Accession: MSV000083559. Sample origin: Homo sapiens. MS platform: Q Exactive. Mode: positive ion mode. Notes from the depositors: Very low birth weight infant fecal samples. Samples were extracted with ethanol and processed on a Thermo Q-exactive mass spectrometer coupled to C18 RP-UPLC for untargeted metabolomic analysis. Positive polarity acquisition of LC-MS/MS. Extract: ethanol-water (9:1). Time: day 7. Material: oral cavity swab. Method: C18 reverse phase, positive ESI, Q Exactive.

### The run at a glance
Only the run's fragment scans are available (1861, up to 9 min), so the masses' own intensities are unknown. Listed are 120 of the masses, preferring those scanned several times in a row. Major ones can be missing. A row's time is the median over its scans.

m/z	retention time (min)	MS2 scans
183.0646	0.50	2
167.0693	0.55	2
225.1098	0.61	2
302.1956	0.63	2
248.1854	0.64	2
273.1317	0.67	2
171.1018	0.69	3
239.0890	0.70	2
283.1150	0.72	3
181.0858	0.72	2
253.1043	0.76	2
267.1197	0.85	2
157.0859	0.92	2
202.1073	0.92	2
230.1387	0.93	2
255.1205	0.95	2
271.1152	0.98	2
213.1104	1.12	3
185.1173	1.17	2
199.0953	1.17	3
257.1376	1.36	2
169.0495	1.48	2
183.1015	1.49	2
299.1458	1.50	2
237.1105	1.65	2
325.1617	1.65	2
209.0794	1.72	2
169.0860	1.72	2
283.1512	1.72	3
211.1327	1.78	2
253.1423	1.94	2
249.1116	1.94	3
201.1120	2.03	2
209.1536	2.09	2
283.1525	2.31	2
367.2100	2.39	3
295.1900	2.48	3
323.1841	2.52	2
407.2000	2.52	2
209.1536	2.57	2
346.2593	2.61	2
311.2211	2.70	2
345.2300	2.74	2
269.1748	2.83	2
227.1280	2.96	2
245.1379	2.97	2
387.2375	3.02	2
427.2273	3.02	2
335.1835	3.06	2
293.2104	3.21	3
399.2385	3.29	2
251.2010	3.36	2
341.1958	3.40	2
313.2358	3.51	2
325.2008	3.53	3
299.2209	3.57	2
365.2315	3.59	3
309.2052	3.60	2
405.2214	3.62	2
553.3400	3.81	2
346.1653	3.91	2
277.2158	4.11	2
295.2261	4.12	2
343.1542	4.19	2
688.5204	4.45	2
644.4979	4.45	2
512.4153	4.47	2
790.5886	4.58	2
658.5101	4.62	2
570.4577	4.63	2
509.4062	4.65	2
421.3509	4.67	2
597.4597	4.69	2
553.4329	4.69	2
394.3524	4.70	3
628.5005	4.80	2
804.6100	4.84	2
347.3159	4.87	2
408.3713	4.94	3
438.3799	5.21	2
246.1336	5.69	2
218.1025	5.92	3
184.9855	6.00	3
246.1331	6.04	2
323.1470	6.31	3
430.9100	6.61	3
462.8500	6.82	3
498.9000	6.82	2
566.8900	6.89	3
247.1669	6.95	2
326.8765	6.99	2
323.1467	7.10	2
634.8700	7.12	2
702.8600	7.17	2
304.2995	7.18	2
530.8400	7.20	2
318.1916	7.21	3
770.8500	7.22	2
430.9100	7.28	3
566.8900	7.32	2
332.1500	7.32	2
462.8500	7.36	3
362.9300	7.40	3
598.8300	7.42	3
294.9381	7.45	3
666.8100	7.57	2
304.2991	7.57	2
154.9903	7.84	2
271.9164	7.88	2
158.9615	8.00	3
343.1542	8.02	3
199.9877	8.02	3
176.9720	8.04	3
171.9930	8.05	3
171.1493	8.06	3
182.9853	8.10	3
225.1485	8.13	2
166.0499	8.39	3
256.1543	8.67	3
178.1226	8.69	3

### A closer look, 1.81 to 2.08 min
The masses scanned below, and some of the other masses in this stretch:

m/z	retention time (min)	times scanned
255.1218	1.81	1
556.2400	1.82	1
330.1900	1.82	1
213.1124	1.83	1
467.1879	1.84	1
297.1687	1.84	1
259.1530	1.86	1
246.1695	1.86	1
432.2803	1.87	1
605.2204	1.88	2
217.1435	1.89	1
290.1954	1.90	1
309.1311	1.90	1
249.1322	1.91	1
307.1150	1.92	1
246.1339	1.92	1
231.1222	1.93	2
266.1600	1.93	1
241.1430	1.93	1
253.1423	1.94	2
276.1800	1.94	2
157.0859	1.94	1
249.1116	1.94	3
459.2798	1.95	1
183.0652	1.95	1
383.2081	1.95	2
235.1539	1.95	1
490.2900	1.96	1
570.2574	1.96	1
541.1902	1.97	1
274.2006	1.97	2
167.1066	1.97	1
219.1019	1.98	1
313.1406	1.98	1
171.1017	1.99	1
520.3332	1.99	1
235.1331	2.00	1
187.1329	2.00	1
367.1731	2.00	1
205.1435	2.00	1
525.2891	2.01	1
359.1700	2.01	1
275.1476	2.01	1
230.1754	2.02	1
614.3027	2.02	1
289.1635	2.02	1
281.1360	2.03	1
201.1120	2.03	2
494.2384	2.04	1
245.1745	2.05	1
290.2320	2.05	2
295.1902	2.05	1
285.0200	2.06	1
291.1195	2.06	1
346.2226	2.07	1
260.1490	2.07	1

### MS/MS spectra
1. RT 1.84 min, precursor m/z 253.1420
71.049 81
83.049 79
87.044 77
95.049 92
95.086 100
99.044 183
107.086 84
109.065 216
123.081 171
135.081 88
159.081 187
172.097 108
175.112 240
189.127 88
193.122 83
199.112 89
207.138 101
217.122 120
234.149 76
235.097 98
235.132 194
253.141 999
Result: Mass differences fit H2O to 235.132, 2 H2O to 217.122, CH2O2 to 207.138, CH2O2 + H2O to 189.127. Candidate ion formulas, none certain: C14H21O4+, score 0.87. If right, neutral C14H20O4, [M+H]+. Under C14H21O4+: fragments: 235.132 C14H19O3+, 217.122 C14H17O2+, 207.138 C13H19O2+, 199.112 C14H15O+, 193.122 C12H17O2+, 189.127 C13H17O+, 175.112 C12H15O+, 159.081 C11H11O+, 135.081 C9H11O+, 109.065 C7H9O+, 107.086 C8H11+, 99.044 C5H7O2+, 95.086 C7H11+, 95.049 C6H7O+, 87.044 C4H7O2+, 83.049 C5H7O+, 71.049 C4H7O+. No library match. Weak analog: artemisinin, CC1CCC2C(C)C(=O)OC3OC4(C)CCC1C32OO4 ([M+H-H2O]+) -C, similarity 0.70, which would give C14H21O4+.

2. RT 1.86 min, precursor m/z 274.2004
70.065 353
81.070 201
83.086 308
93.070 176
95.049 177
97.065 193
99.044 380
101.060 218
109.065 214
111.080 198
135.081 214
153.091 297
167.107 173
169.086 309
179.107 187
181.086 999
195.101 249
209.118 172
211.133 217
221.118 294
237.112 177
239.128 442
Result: Tentative composition C14H28NO4+.
Assigned peaks:
- m/z 211.133 C12H19O3+
- m/z 179.107 C11H15O2+
- m/z 135.081 C9H11O+
- m/z 111.080 C7H11O+
- m/z 109.065 C7H9O+
- m/z 101.060 C5H9O2+
- m/z 99.044 C5H7O2+
- m/z 97.065 C6H9O+
- m/z 95.049 C6H7O+
- m/z 93.070 C7H9+
- m/z 83.086 C6H11+
- m/z 81.070 C6H9+

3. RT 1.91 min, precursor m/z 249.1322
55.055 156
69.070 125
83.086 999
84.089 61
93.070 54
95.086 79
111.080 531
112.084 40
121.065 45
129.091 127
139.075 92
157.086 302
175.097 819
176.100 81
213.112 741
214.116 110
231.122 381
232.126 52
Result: Tentatively the lipid MG 8:1;O2 (C11H20O6, [M+H]+).
Assigned peaks:
- m/z 231.122 C11H19O5+
- m/z 213.112 C11H17O4+
- m/z 175.097 C8H15O4+
- m/z 157.086 C8H13O3+
- m/z 139.075 C8H11O2+
- m/z 129.091 C7H13O2+
- m/z 121.065 C8H9O+
- m/z 111.080 C7H11O+
- m/z 95.086 C7H11+
- m/z 93.070 C7H9+
- m/z 83.086 C6H11+
- m/z 69.070 C5H9+
- m/z 55.055 C4H7+

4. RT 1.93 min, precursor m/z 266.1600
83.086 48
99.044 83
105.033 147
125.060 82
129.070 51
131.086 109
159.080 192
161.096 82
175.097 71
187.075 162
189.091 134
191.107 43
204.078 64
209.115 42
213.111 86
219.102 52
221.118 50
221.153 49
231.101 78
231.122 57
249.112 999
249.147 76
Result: Elutes with scan 3, and together they fit one molecule, C11H20O6, as [M+H]+ there and [M+NH4]+ here. The ion is then C11H24NO6+.

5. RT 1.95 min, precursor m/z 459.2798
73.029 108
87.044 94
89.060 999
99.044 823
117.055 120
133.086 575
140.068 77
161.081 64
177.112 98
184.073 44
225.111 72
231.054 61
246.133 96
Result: Likely decaethylene glycol, OCCOCCOCCOCCOCCOCCOCCOCCOCCOCCO (C20H42O11, [M+H]+). Class: Organooxygen compounds.
Ranked candidates for C20H42O11 [M+H]+:
- decaethylene glycol, OCCOCCOCCOCCOCCOCCOCCOCCOCCOCCO: 75%
- other: 25%
Assigned peaks:
- m/z 177.112 C8H17O4+ from *CCOCCOCCOCCO
- m/z 161.081 C7H13O4+
- m/z 133.086 C6H13O3+ from *CCOCCOCCO
- m/z 117.055 C5H9O3+
- m/z 99.044 C5H7O2+
- m/z 89.060 C4H9O2+ from *CCOCCO
- m/z 87.044 C4H7O2+
- m/z 73.029 C3H5O2+

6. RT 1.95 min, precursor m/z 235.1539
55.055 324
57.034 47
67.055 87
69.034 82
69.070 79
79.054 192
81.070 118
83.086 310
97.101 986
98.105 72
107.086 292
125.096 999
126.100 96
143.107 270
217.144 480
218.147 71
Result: Tentatively the lipid MG 8:0;O (C11H22O5, [M+H]+).
Assigned peaks:
- m/z 217.144 C11H21O4+
- m/z 143.107 C8H15O2+
- m/z 107.086 C8H11+
- m/z 97.101 C7H13+
- m/z 83.086 C6H11+
- m/z 81.070 C6H9+
- m/z 79.054 C6H7+
- m/z 69.070 C5H9+
- m/z 69.034 C4H5O+
- m/z 67.055 C5H7+
- m/z 57.034 C3H5O+
- m/z 55.055 C4H7+

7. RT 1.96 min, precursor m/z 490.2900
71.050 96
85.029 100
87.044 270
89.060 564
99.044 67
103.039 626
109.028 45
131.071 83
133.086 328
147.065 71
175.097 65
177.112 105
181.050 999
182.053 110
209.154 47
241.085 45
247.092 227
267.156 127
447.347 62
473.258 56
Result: Small ions: 103.039 C4H7O3+, 89.060 C4H9O2+, 87.044 C4H7O2+, 85.029 C4H5O2+. Commonly read as 89.060 (polyethylene glycol unit), though other structures fit. No formula scored well. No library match.

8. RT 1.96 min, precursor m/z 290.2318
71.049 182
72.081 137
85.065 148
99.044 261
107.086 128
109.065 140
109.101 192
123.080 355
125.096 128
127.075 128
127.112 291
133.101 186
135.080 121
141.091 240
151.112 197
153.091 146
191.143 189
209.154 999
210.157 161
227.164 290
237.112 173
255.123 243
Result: C15H32NO4+; most likely C15H28O4 as [M+NH4]+. No structure assigned.
Assigned peaks:
- m/z 227.164 C13H23O3+
- m/z 209.154 C13H21O2+
- m/z 191.143 C13H19O+
- m/z 153.091 C9H13O2+
- m/z 151.112 C10H15O+
- m/z 141.091 C8H13O2+
- m/z 135.080 C9H11O+
- m/z 133.101 C10H13+
- m/z 127.112 C8H15O+
- m/z 127.075 C7H11O2+
- m/z 109.101 C8H13+
- m/z 109.065 C7H9O+
- m/z 107.086 C8H11+
- m/z 99.044 C5H7O2+
- m/z 85.065 C5H9O+
- m/z 71.049 C4H7O+

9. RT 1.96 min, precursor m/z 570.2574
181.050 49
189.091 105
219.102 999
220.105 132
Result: Tentatively 5'-Methoxyisolariciresinol 3alpha-O-beta-glucopyranoside, COc1cc2c(cc1O)C(c1cc(OC)c(O)c(OC)c1)C(COC1OC(CO)C(O)C(O)C1O)C(CO)C2 or a related isomer (C27H36O12, [M+NH4]+). Class: Lignan glycosides.
Ranked candidates for C27H36O12 [M+NH4]+:
- 5'-Methoxyisolariciresinol 3alpha-O-beta-glucopyranoside, COc1cc2c(cc1O)C(c1cc(OC)c(O)c(OC)c1)C(COC1OC(CO)C(O)C(O)C1O)C(CO)C2: 18%
- Lyoniside, COc1cc(C2c3c(cc(OC)c(O)c3OC)CC(CO)C2COC2OCC(O)C(O)C2O)cc(OC)c1O: 13%
- other: 69%
Assigned peaks:
- m/z 219.102 C13H15O3+
- m/z 189.091 C12H13O2+
- m/z 181.050 C9H9O4+

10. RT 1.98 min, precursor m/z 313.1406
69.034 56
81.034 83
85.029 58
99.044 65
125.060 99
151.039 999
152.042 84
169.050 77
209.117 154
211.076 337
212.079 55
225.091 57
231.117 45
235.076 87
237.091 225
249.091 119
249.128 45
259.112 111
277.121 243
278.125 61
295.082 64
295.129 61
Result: C19H21O4+; most likely C19H20O4 as [M+H]+. No structure assigned.
Assigned peaks:
- m/z 277.121 C19H17O2+
- m/z 259.112 C19H15O+
- m/z 249.128 C18H17O+
- m/z 249.091 C17H13O2+
- m/z 237.091 C16H13O2+
- m/z 235.076 C16H11O2+
- m/z 231.117 C18H15+
- m/z 225.091 C15H13O2+
- m/z 211.076 C14H11O2+
- m/z 209.117 C12H17O3+
- m/z 169.050 C8H9O4+
- m/z 151.039 C8H7O3+
- m/z 125.060 C7H9O2+
- m/z 99.044 C5H7O2+
- m/z 85.029 C4H5O2+
- m/z 81.034 C5H5O+
- m/z 69.034 C4H5O+

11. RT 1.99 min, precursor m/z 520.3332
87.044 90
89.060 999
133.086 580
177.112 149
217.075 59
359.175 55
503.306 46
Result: Neutral formula C22H46O12 ([M+NH4]+); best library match undecaethylene glycol, SMILES OCCOCCOCCOCCOCCOCCOCCOCCOCCOCCOCCO. Belongs to Organooxygen compounds.
Assigned peaks:
- m/z 503.306 C22H47O12+
- m/z 177.112 C8H17O4+ from *CCOCCOCCOCCO
- m/z 133.086 C6H13O3+ from *CCOCCOCCO
- m/z 89.060 C4H9O2+ from *CCOCCO
- m/z 87.044 C4H7O2+

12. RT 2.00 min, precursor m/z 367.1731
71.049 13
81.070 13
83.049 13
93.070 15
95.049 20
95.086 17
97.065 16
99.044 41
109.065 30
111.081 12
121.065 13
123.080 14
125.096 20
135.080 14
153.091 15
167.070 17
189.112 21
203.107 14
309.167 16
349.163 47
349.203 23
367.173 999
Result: Tentative composition C17H28NaO7+. This scan alone may not settle the call.
Assigned peaks:
- m/z 367.173 precursor
- m/z 349.163 C17H26NaO6+
- m/z 309.167 C15H26NaO5+
- m/z 189.112 C9H17O4+
- m/z 167.070 C9H11O3+
- m/z 153.091 C9H13O2+
- m/z 135.080 C9H11O+
- m/z 121.065 C8H9O+
- m/z 111.081 C7H11O+
- m/z 109.065 C7H9O+
- m/z 99.044 C5H7O2+
- m/z 97.065 C6H9O+
- m/z 95.086 C7H11+
- m/z 95.049 C6H7O+
- m/z 93.070 C7H9+
- m/z 83.049 C5H7O+
- m/z 81.070 C6H9+
- m/z 71.049 C4H7O+

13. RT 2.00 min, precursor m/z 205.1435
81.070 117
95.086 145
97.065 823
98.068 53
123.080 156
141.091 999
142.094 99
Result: C10H21O4+; most likely C10H20O4 as [M+H]+. No structure assigned.
Assigned peaks:
- m/z 141.091 C8H13O2+
- m/z 97.065 C6H9O+
- m/z 95.086 C7H11+
- m/z 81.070 C6H9+

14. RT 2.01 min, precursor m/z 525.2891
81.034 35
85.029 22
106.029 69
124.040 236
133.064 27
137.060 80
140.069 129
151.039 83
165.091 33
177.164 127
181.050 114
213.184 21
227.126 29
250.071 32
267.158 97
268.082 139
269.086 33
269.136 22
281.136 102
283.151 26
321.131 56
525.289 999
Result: Appears at about the same time as scan 11, and together they fit one molecule, C22H46O12, as [M+NH4]+ there and [M+Na]+ here. From this scan alone: Tentative composition C24H45O12+. This scan alone may not settle the call.

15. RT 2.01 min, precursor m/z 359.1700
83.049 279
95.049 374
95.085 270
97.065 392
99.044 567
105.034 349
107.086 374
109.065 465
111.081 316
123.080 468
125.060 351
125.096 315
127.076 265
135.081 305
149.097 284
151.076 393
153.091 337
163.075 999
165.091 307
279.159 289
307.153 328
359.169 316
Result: Tentative composition C17H27O8+.
Assigned peaks:
- m/z 359.169 precursor
- m/z 279.159 C16H23O4+
- m/z 165.091 C10H13O2+
- m/z 163.075 C10H11O2+
- m/z 153.091 C9H13O2+
- m/z 151.076 C9H11O2+
- m/z 149.097 C10H13O+
- m/z 135.081 C9H11O+
- m/z 127.076 C7H11O2+
- m/z 125.060 C7H9O2+
- m/z 111.081 C7H11O+
- m/z 109.065 C7H9O+
- m/z 107.086 C8H11+
- m/z 105.034 C7H5O+
- m/z 99.044 C5H7O2+
- m/z 97.065 C6H9O+
- m/z 95.085 C7H11+
- m/z 95.049 C6H7O+
- m/z 83.049 C5H7O+

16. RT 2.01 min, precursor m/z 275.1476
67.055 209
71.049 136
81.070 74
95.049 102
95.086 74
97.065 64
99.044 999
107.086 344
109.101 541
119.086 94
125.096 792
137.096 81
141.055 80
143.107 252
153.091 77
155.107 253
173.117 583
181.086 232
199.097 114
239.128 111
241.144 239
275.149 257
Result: C13H23O6+; most likely C13H22O6 as [M+H]+. No structure assigned.
Assigned peaks:
- m/z 275.149 precursor
- m/z 239.128 C13H19O4+
- m/z 199.097 C10H15O4+
- m/z 181.086 C10H13O3+
- m/z 173.117 C9H17O3+
- m/z 155.107 C9H15O2+
- m/z 153.091 C9H13O2+
- m/z 143.107 C8H15O2+
- m/z 141.055 C7H9O3+
- m/z 137.096 C9H13O+
- m/z 119.086 C9H11+
- m/z 109.101 C8H13+
- m/z 107.086 C8H11+
- m/z 99.044 C5H7O2+
- m/z 97.065 C6H9O+
- m/z 95.086 C7H11+
- m/z 95.049 C6H7O+
- m/z 81.070 C6H9+
- m/z 71.049 C4H7O+
- m/z 67.055 C5H7+

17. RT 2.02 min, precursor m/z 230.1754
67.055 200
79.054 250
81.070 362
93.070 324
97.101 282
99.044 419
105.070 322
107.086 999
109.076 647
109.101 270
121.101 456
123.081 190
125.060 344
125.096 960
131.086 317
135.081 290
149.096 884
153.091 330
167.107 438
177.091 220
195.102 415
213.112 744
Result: Composition C12H24NO3+; not identified further.
Assigned peaks:
- m/z 167.107 C10H15O2+
- m/z 153.091 C9H13O2+
- m/z 149.096 C10H13O+
- m/z 135.081 C9H11O+
- m/z 131.086 C10H11+
- m/z 125.060 C7H9O2+
- m/z 121.101 C9H13+
- m/z 109.101 C8H13+
- m/z 107.086 C8H11+
- m/z 105.070 C8H9+
- m/z 99.044 C5H7O2+
- m/z 97.101 C7H13+
- m/z 93.070 C7H9+
- m/z 81.070 C6H9+
- m/z 79.054 C6H7+
- m/z 67.055 C5H7+

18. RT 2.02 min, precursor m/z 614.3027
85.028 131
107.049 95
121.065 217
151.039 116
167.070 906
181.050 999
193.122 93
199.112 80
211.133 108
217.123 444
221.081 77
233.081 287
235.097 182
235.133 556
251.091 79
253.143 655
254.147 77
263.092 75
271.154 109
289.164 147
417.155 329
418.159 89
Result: Tentatively CC(CC=CCC(C)C(CC(=O)O)OC1OC(COC2OC(C)C(O)C(O)C2O)C(O)C(O)C1O)C(O)CC(=O)O or a related isomer (C26H44O15, [M+NH4]+).
Ranked candidates for C26H44O15 [M+NH4]+:
- CC(CC=CCC(C)C(CC(=O)O)OC1OC(COC2OC(C)C(O)C(O)C2O)C(O)C(O)C1O)C(O)CC(=O)O: 12%
- other: 88%
Assigned peaks:
- m/z 289.164 C14H25O6+
- m/z 271.154 C14H23O5+
- m/z 263.092 C14H15O5+
- m/z 253.143 C14H21O4+
- m/z 251.091 C13H15O5+
- m/z 235.133 C14H19O3+
- m/z 235.097 C13H15O4+
- m/z 233.081 C13H13O4+
- m/z 221.081 C12H13O4+
- m/z 217.123 C14H17O2+
- m/z 211.133 C12H19O3+
- m/z 199.112 C14H15O+
- m/z 193.122 C12H17O2+
- m/z 181.050 C9H9O4+
- m/z 167.070 C9H11O3+
- m/z 151.039 C8H7O3+
- m/z 121.065 C8H9O+
- m/z 107.049 C7H7O+
- m/z 85.028 C4H5O2+

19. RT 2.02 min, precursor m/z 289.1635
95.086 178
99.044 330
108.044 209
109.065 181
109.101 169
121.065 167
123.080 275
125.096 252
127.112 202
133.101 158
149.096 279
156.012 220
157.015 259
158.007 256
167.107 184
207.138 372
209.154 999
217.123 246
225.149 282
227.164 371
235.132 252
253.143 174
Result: Tentative composition C14H25O6+. This scan alone may not settle the call.
Assigned peaks:
- m/z 253.143 C14H21O4+
- m/z 235.132 C14H19O3+
- m/z 227.164 C13H23O3+
- m/z 225.149 C13H21O3+
- m/z 217.123 C14H17O2+
- m/z 209.154 C13H21O2+
- m/z 207.138 C13H19O2+
- m/z 167.107 C10H15O2+
- m/z 149.096 C10H13O+
- m/z 133.101 C10H13+
- m/z 127.112 C8H15O+
- m/z 121.065 C8H9O+
- m/z 109.101 C8H13+
- m/z 109.065 C7H9O+
- m/z 99.044 C5H7O2+
- m/z 95.086 C7H11+

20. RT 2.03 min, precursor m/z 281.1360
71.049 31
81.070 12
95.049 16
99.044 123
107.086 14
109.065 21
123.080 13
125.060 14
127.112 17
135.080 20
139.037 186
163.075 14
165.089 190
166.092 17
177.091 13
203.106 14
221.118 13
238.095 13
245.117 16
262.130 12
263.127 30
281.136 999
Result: C13H22NaO5+; most likely C13H22O5 as [M+Na]+. No structure assigned.
Assigned peaks:
- m/z 281.136 precursor
- m/z 263.127 C13H20NaO4+
- m/z 221.118 C13H17O3+
- m/z 203.106 C13H15O2+
- m/z 177.091 C11H13O2+
- m/z 165.089 C8H14NaO2+
- m/z 163.075 C10H11O2+
- m/z 139.037 C5H8NaO3+
- m/z 135.080 C9H11O+
- m/z 127.112 C8H15O+
- m/z 125.060 C7H9O2+
- m/z 109.065 C7H9O+
- m/z 107.086 C8H11+
- m/z 99.044 C5H7O2+
- m/z 95.049 C6H7O+
- m/z 81.070 C6H9+
- m/z 71.049 C4H7O+

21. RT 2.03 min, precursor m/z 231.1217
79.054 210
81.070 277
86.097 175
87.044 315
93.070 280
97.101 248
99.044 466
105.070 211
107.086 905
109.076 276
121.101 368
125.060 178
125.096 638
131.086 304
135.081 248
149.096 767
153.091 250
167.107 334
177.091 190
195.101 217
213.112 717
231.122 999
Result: Elutes with scan 3, and the two masses fit one molecule, C11H20O6, as [M+H]+ there and [M+H-H2O]+ here. So this ion is probably C11H19O5+.
Assigned peaks:
- m/z 231.122 precursor
- m/z 213.112 C11H17O4+
- m/z 195.101 C11H15O3+
- m/z 177.091 C11H13O2+
- m/z 167.107 C10H15O2+
- m/z 153.091 C9H13O2+
- m/z 149.096 C10H13O+
- m/z 135.081 C9H11O+
- m/z 131.086 C10H11+
- m/z 125.060 C7H9O2+
- m/z 121.101 C9H13+
- m/z 107.086 C8H11+
- m/z 105.070 C8H9+
- m/z 99.044 C5H7O2+
- m/z 97.101 C7H13+
- m/z 93.070 C7H9+
- m/z 87.044 C4H7O2+
- m/z 81.070 C6H9+
- m/z 79.054 C6H7+

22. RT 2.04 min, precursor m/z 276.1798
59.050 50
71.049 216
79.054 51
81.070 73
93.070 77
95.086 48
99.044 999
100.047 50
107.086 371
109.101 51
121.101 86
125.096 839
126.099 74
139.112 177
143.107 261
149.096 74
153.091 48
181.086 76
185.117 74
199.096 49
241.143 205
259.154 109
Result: Composition C13H26NO5+; not identified further.
Assigned peaks:
- m/z 259.154 C13H23O5+
- m/z 241.143 C13H21O4+
- m/z 199.096 C10H15O4+
- m/z 185.117 C10H17O3+
- m/z 181.086 C10H13O3+
- m/z 149.096 C10H13O+
- m/z 143.107 C8H15O2+
- m/z 139.112 C9H15O+
- m/z 121.101 C9H13+
- m/z 109.101 C8H13+
- m/z 107.086 C8H11+
- m/z 99.044 C5H7O2+
- m/z 95.086 C7H11+
- m/z 93.070 C7H9+
- m/z 81.070 C6H9+
- m/z 79.054 C6H7+
- m/z 71.049 C4H7O+
- m/z 59.050 C3H7O+

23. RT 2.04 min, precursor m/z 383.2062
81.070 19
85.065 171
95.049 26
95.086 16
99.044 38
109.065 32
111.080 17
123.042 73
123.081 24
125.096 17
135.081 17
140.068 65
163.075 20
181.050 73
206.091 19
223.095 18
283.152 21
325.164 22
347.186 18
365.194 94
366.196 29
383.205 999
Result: Tentative composition C18H32NaO7+. This scan alone may not settle the call.
Assigned peaks:
- m/z 383.205 precursor
- m/z 365.194 C18H30NaO6+
- m/z 283.152 C13H24NaO5+
- m/z 223.095 C10H16NaO4+
- m/z 181.050 C9H9O4+
- m/z 163.075 C10H11O2+
- m/z 135.081 C9H11O+
- m/z 123.042 C5H8NaO2+
- m/z 111.080 C7H11O+
- m/z 109.065 C7H9O+
- m/z 99.044 C5H7O2+
- m/z 95.086 C7H11+
- m/z 95.049 C6H7O+
- m/z 85.065 C5H9O+
- m/z 81.070 C6H9+

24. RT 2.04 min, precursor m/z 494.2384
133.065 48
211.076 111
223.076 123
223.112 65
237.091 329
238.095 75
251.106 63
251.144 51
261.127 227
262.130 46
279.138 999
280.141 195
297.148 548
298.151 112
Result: Composition C25H36NO9+; not identified further.
Assigned peaks:
- m/z 297.148 C19H21O3+
- m/z 261.127 C19H17O+
- m/z 251.144 C18H19O+
- m/z 251.106 C17H15O2+
- m/z 237.091 C16H13O2+
- m/z 223.112 C16H15O+
- m/z 223.076 C15H11O2+
- m/z 211.076 C14H11O2+
- m/z 133.065 C9H9O+

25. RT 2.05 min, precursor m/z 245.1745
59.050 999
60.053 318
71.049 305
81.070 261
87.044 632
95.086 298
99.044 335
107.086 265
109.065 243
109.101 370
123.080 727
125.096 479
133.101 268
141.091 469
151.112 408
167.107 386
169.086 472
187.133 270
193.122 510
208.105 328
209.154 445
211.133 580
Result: C13H25O4+; most likely C13H24O4 as [M+H]+. No structure assigned.
Assigned peaks:
- m/z 211.133 C12H19O3+
- m/z 209.154 C13H21O2+
- m/z 193.122 C12H17O2+
- m/z 187.133 C10H19O3+
- m/z 167.107 C10H15O2+
- m/z 151.112 C10H15O+
- m/z 141.091 C8H13O2+
- m/z 133.101 C10H13+
- m/z 109.101 C8H13+
- m/z 109.065 C7H9O+
- m/z 107.086 C8H11+
- m/z 99.044 C5H7O2+
- m/z 95.086 C7H11+
- m/z 87.044 C4H7O2+
- m/z 81.070 C6H9+
- m/z 71.049 C4H7O+
- m/z 59.050 C3H7O+

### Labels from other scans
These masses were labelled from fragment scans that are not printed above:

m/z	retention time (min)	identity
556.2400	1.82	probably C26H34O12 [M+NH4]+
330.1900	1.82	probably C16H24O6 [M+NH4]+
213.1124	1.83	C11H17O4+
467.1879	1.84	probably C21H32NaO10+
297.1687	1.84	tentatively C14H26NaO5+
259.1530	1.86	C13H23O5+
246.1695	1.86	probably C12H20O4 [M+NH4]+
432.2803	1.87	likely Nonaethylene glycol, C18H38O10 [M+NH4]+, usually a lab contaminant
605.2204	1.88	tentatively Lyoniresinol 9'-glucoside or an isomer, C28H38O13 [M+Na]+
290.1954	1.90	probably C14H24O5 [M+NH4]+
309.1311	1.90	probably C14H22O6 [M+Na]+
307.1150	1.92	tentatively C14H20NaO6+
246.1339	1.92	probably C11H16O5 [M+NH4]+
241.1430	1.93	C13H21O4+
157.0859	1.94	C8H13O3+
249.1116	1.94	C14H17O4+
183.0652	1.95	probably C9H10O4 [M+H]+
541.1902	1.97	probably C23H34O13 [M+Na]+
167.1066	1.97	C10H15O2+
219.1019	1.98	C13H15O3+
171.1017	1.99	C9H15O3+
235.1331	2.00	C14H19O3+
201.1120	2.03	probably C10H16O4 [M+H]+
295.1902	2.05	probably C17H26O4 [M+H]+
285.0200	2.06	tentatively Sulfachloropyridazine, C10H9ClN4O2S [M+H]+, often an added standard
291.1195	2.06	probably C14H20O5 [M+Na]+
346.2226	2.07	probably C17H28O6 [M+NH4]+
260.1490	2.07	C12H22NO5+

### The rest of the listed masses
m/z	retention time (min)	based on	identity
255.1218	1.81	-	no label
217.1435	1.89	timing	probably [M+H-H2O]+ of the molecule that gives 235.1539 (tentatively MG 8:0;O)
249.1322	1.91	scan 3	tentatively MG 8:1;O2, C11H20O6 [M+H]+
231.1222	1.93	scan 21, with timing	probably [M+H-H2O]+ of the molecule that gives 249.1322 (tentatively MG 8:1;O2)
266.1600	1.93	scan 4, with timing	probably [M+NH4]+ of the molecule that gives 249.1322 (tentatively MG 8:1;O2)
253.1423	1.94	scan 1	no label
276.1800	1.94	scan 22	C13H26NO5+
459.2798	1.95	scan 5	likely decaethylene glycol, C20H42O11 [M+H]+, usually a lab contaminant
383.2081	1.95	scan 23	tentatively C18H32NaO7+
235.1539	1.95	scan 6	tentatively MG 8:0;O, C11H22O5 [M+H]+
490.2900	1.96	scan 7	no label
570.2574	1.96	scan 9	tentatively 5'-Methoxyisolariciresinol 3alpha-O-beta-glucopyranoside or an isomer, C27H36O12 [M+NH4]+
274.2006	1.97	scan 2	tentatively C14H28NO4+
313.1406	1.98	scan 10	probably C19H20O4 [M+H]+
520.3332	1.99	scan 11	putatively undecaethylene glycol, C22H46O12 [M+NH4]+, usually a lab contaminant
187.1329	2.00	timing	probably [M+H-H2O]+ of the molecule that gives 205.1435 (C10H20O4)
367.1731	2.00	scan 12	tentatively C17H28NaO7+
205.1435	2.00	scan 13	probably C10H20O4 [M+H]+
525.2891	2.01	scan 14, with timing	tentatively C24H45O12+, though it may just be [M+Na]+ of the molecule that gives 520.3332 (putatively undecaethylene glycol), usually a lab contaminant
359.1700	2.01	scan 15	tentatively C17H27O8+
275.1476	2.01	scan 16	probably C13H22O6 [M+H]+
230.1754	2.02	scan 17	C12H24NO3+
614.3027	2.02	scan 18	tentatively CC(CC=CCC(C)C(CC(=O)O)OC1OC(COC2OC(C)C(O)C(O)C2O)C(O)C(O)C1O)C(O)CC(=O)O or an isomer, C26H44O15 [M+NH4]+
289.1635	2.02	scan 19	tentatively C14H25O6+
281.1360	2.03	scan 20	probably C13H22O5 [M+Na]+
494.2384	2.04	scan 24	C25H36NO9+
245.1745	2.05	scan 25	probably C13H24O4 [M+H]+
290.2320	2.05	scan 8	probably C15H28O4 [M+NH4]+

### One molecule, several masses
- At 1.91 min, 3 masses probably come from one molecule, tentatively MG 8:1;O2 (C11H20O6): 249.1322 [M+H]+, 266.1600 [M+NH4]+ and 231.1222 [M+H-H2O]+.
- At 1.95 min, 2 masses probably come from one molecule, tentatively MG 8:0;O (C11H22O5): 235.1539 [M+H]+ and 217.1435 [M+H-H2O]+.
- At 2.00 min, 2 masses probably come from one molecule, C10H20O4: 205.1435 [M+H]+ and 187.1329 [M+H-H2O]+.